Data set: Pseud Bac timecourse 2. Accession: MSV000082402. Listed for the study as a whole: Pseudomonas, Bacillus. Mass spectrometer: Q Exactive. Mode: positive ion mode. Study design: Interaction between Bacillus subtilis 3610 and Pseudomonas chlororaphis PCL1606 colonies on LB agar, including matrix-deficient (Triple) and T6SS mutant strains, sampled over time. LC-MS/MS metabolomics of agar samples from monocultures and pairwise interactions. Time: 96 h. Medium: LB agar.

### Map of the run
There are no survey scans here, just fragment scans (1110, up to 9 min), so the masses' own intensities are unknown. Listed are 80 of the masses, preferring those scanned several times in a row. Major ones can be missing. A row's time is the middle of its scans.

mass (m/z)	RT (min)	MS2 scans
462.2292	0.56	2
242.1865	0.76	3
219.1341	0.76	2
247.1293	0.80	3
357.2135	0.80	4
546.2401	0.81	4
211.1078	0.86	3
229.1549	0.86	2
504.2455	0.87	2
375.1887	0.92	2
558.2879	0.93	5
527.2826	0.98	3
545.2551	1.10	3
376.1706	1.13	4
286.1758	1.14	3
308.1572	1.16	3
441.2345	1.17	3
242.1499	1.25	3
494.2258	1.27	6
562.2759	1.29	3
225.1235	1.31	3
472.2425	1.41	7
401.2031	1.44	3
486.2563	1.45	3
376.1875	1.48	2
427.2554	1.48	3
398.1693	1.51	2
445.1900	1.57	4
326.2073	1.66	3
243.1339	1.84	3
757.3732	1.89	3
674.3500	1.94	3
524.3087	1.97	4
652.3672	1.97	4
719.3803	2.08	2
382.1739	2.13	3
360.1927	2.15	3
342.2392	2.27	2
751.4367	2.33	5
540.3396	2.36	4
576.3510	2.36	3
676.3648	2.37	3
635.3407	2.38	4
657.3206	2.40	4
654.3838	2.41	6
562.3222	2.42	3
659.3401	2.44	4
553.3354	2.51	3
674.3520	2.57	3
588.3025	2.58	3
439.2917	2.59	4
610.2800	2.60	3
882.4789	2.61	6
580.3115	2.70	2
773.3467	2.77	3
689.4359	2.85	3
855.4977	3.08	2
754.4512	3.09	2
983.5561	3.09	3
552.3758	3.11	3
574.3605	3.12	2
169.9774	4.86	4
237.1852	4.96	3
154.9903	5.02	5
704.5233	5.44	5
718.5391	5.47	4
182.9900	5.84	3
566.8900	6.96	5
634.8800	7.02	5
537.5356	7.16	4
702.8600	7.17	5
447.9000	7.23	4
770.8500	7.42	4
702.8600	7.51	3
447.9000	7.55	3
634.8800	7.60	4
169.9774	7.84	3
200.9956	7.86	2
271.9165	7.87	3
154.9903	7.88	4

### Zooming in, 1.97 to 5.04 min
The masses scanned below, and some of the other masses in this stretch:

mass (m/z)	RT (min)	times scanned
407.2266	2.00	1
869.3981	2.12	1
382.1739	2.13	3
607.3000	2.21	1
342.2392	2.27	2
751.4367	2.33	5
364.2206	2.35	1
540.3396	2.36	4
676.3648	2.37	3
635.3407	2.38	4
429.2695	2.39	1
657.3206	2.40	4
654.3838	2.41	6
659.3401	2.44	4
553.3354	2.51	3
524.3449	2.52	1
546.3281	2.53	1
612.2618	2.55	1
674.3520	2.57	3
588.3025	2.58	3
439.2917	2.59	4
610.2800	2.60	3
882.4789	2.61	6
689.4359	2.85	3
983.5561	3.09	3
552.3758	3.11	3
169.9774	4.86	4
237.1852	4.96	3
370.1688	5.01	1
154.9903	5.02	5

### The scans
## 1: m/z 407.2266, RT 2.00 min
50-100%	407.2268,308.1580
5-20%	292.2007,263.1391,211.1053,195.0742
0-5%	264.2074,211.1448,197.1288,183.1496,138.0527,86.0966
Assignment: Ion formula probably C18H32N4NaO5+. Estimated probability 0.51.
Peak formulas, by exact mass:
407.2268 = precursor
308.1580 = C13H23N3NaO4+ (loss of C5H9NO)
292.2007 = C14H27N3NaO2+
263.1391 = C14H19N2O3+
211.1053 = C8H16N2NaO3+
195.0742 = C7H12N2NaO3+
183.1496 = C10H19N2O+

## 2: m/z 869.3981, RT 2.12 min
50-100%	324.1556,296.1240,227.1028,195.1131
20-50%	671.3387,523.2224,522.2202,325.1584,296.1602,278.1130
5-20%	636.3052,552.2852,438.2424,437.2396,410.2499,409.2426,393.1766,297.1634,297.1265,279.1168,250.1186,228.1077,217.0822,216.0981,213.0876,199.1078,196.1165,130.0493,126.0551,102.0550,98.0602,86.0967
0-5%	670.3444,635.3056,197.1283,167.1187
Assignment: Small ions: 130.0493 C5H8NO3+, 126.0551 C6H8NO2+, 102.0550 C4H8NO2+, 98.0602 C5H8NO+, 86.0967 C5H12N+. Formula: undetermined. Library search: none.

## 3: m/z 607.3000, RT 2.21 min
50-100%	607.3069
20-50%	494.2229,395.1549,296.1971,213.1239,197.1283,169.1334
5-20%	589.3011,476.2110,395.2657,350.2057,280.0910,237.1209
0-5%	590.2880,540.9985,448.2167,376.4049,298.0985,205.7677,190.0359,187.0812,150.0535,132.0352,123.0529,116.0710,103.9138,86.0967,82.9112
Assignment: Small ions: 116.0710 C5H10NO2+, 86.0967 C5H12N+. Formula: undetermined. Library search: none.

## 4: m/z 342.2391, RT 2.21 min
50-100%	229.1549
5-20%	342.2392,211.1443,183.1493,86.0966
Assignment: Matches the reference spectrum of diprotin A. Formula C17H31N3O4, ion [M+H]+, structure CCC(C)C(N)C(=O)N1CCCC1C(=O)NC(C(=O)O)C(C)CC. A positional isomer or stereoisomer could give the same spectrum.
Peak formulas, by exact mass:
342.2392 = precursor
229.1549 = C11H21N2O3+
211.1443 = C11H19N2O2+
183.1493 = C10H19N2O+
86.0966 = C5H12N+

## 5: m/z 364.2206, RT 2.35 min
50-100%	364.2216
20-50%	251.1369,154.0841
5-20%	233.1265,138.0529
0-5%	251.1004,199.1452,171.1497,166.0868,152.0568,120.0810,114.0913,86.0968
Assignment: Comes out with scan 4, and the two masses fit one molecule, C17H31N3O4, as [M+H]+ there and [M+Na]+ here. Tentatively diprotin A, CCC(C)C(N)C(=O)N1CCCC1C(=O)NC(C(=O)O)C(C)CC or a related isomer (C17H31N3O4, [M+Na]+). Estimated probability 0.58.
Peak formulas, by exact mass:
364.2216 = precursor
251.1369 = C11H20N2NaO3+
251.1004 = C10H16N2NaO4+
233.1265 = C11H18N2NaO2+
171.1497 = C9H19N2O+
154.0841 = C6H13NNaO2+
138.0529 = C5H9NNaO2+
120.0810 = C8H10N+
Structure candidates for C17H31N3O4 [M+Na]+, most likely first:
19% diprotin A, CCC(C)C(N)C(=O)N1CCCC1C(=O)NC(C(=O)O)C(C)CC
81% none of these

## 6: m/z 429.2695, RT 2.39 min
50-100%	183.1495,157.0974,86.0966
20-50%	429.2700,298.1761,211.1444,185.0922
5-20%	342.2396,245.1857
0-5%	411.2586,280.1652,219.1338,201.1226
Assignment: Small ions: 157.0974 C7H13N2O2+, 86.0966 C5H12N+. Candidate ion formulas, none certain: C20H37N4O6+ 0.14. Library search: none.

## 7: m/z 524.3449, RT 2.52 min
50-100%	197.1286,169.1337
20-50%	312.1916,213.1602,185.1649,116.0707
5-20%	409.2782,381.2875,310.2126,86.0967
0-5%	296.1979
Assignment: Tentatively CC(C)CC(NC(=O)C(N)C(C)C)C(=O)N1CCCC1C(=O)NC(C(=O)N1CCCC1C(=O)O)C(C)C or a related isomer (C26H45N5O6, [M+H]+). Estimated probability 0.59. Likely class: Polypeptides.
Peak formulas, by exact mass:
312.1916 = C15H26N3O4+
310.2126 = C16H28N3O3+
213.1602 = C11H21N2O2+
197.1286 = C10H17N2O2+
185.1649 = C10H21N2O+
169.1337 = C9H17N2O+
116.0707 = C5H10NO2+
86.0967 = C5H12N+

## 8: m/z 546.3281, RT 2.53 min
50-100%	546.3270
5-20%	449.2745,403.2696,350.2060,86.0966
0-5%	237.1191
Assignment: Comes out with scan 7, and the two masses fit one molecule, C26H45N5O6, as [M+H]+ there and [M+Na]+ here. The ion is then C26H45N5NaO6+.
Peak formulas, by exact mass:
546.3270 = precursor
237.1191 = C7H17N4O5+
86.0966 = C5H12N+
Structure candidates for C26H45N5O6 [M+Na]+, most likely first:
11% CCC(C)C(N)C(=O)NC(C(=O)N1CCCC1C(=O)NC(C(=O)N1CCCC1C(=O)O)C(C)C)C(C)C (in silico)
7% CC(C)CC(NC(=O)C(N)C(C)C)C(=O)N1CCCC1C(=O)NC(C(=O)N1CCCC1C(=O)O)C(C)C
4% CC(C)CC(N)C(=O)NC(C(=O)N1CCCC1C(=O)NC(C(=O)N1CCCC1C(=O)O)C(C)C)C(C)C (in silico)
78% none of these

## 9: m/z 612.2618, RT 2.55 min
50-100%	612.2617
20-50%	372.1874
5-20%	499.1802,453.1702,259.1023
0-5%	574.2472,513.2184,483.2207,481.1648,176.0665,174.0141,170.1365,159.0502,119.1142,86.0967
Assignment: Candidate ion formulas, none certain: C24H42N3O15+ 0.66. Top candidate: [M+H]+ of C24H41N3O15. Assuming C24H42N3O15+: assigned product ions: 574.2472 C21H40N3O15+, 513.2184 C21H37O14+, 499.1802 C23H31O12+, 481.1648 C18H29N2O13+, 453.1702 C17H29N2O12+, 372.1874 C14H30NO10+, 259.1023 C8H19O9+, 176.0665 C5H10N3O4+, 174.0141 C4H4N3O5+, 86.0967 C5H12N+. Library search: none.

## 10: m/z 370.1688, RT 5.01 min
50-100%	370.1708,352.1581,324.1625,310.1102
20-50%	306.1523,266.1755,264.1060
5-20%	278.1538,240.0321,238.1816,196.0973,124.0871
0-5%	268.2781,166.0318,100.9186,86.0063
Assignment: Losses from the precursor: H2O to 352.1581, CH2O2 to 324.1625, CH2O2 + H2O to 306.1523. Candidate ion formulas, none certain: C18H28NO5S+ 0.86. Top candidate: [M+H]+ of C18H27NO5S. Assuming C18H28NO5S+: assigned product ions: 352.1581 C18H26NO4S+, 324.1625 C17H26NO3S+, 310.1102 C15H20NO4S+, 306.1523 C17H24NO2S+, 266.1755 C15H24NO3+, 264.1060 C14H18NO2S+, 240.0321 C10H10NO4S+, 196.0973 C10H14NO3+, 166.0318 C8H8NOS+, 86.0063 C3H4NS+. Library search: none.

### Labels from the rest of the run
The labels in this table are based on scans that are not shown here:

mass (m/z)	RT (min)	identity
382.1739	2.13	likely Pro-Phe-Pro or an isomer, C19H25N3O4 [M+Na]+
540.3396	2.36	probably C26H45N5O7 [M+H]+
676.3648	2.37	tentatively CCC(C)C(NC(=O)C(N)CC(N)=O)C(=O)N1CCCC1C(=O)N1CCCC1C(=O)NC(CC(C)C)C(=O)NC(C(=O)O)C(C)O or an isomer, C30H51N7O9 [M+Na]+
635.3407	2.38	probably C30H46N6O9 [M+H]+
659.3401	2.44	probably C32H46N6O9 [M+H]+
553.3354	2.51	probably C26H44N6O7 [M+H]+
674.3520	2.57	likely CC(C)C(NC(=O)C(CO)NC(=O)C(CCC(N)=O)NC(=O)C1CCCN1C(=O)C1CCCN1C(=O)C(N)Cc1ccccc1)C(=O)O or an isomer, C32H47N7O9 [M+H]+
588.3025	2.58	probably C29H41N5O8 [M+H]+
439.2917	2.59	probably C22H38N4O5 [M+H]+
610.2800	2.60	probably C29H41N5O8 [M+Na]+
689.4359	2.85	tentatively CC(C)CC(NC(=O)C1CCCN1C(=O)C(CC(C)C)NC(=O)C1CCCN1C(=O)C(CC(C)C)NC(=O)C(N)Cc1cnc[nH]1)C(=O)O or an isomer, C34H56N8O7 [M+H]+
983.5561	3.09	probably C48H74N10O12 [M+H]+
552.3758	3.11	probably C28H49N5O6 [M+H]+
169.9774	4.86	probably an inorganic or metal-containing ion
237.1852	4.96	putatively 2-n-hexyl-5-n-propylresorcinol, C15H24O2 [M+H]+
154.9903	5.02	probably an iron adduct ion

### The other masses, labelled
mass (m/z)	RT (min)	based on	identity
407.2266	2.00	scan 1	tentatively C18H32N4NaO5+
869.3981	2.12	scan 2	not assigned
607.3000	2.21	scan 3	not assigned
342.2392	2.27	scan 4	putatively diprotin A or an isomer, C17H31N3O4 [M+H]+
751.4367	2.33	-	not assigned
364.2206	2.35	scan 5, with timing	probably [M+Na]+ of the molecule that gives 342.2392 (putatively diprotin A or an isomer)
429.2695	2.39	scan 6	not assigned
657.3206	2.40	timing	probably [M+Na]+ of the molecule that gives 635.3407 (C30H46N6O9)
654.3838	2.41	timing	probably [M+H]+ of the molecule that gives 676.3648 (C30H51N7O9)
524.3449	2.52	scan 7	tentatively CC(C)CC(NC(=O)C(N)C(C)C)C(=O)N1CCCC1C(=O)NC(C(=O)N1CCCC1C(=O)O)C(C)C or an isomer, C26H45N5O6 [M+H]+
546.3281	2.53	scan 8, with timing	probably [M+Na]+ of the molecule that gives 524.3449 (C26H45N5O6)
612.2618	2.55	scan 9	not assigned
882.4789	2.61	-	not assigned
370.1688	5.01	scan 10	not assigned

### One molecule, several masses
- At 2.27 min, 2 masses probably come from one molecule, putatively diprotin A or an isomer (C17H31N3O4): 342.2392 [M+H]+ and 364.2206 [M+Na]+.
- At 2.37 min, 2 masses probably come from one molecule, tentatively CCC(C)C(NC(=O)C(N)CC(N)=O)C(=O)N1CCCC1C(=O)N1CCCC1C(=O)NC(CC(C)C)C(=O)NC(C(=O)O)C(C)O or an isomer (C30H51N7O9): 676.3648 [M+Na]+ and 654.3838 [M+H]+.
- At 2.38 min, 2 masses probably come from one molecule, C30H46N6O9: 635.3407 [M+H]+ and 657.3206 [M+Na]+.
- At 2.52 min, 2 masses probably come from one molecule, tentatively CC(C)CC(NC(=O)C(N)C(C)C)C(=O)N1CCCC1C(=O)NC(C(=O)N1CCCC1C(=O)O)C(C)C or an isomer (C26H45N5O6): 524.3449 [M+H]+ and 546.3281 [M+Na]+.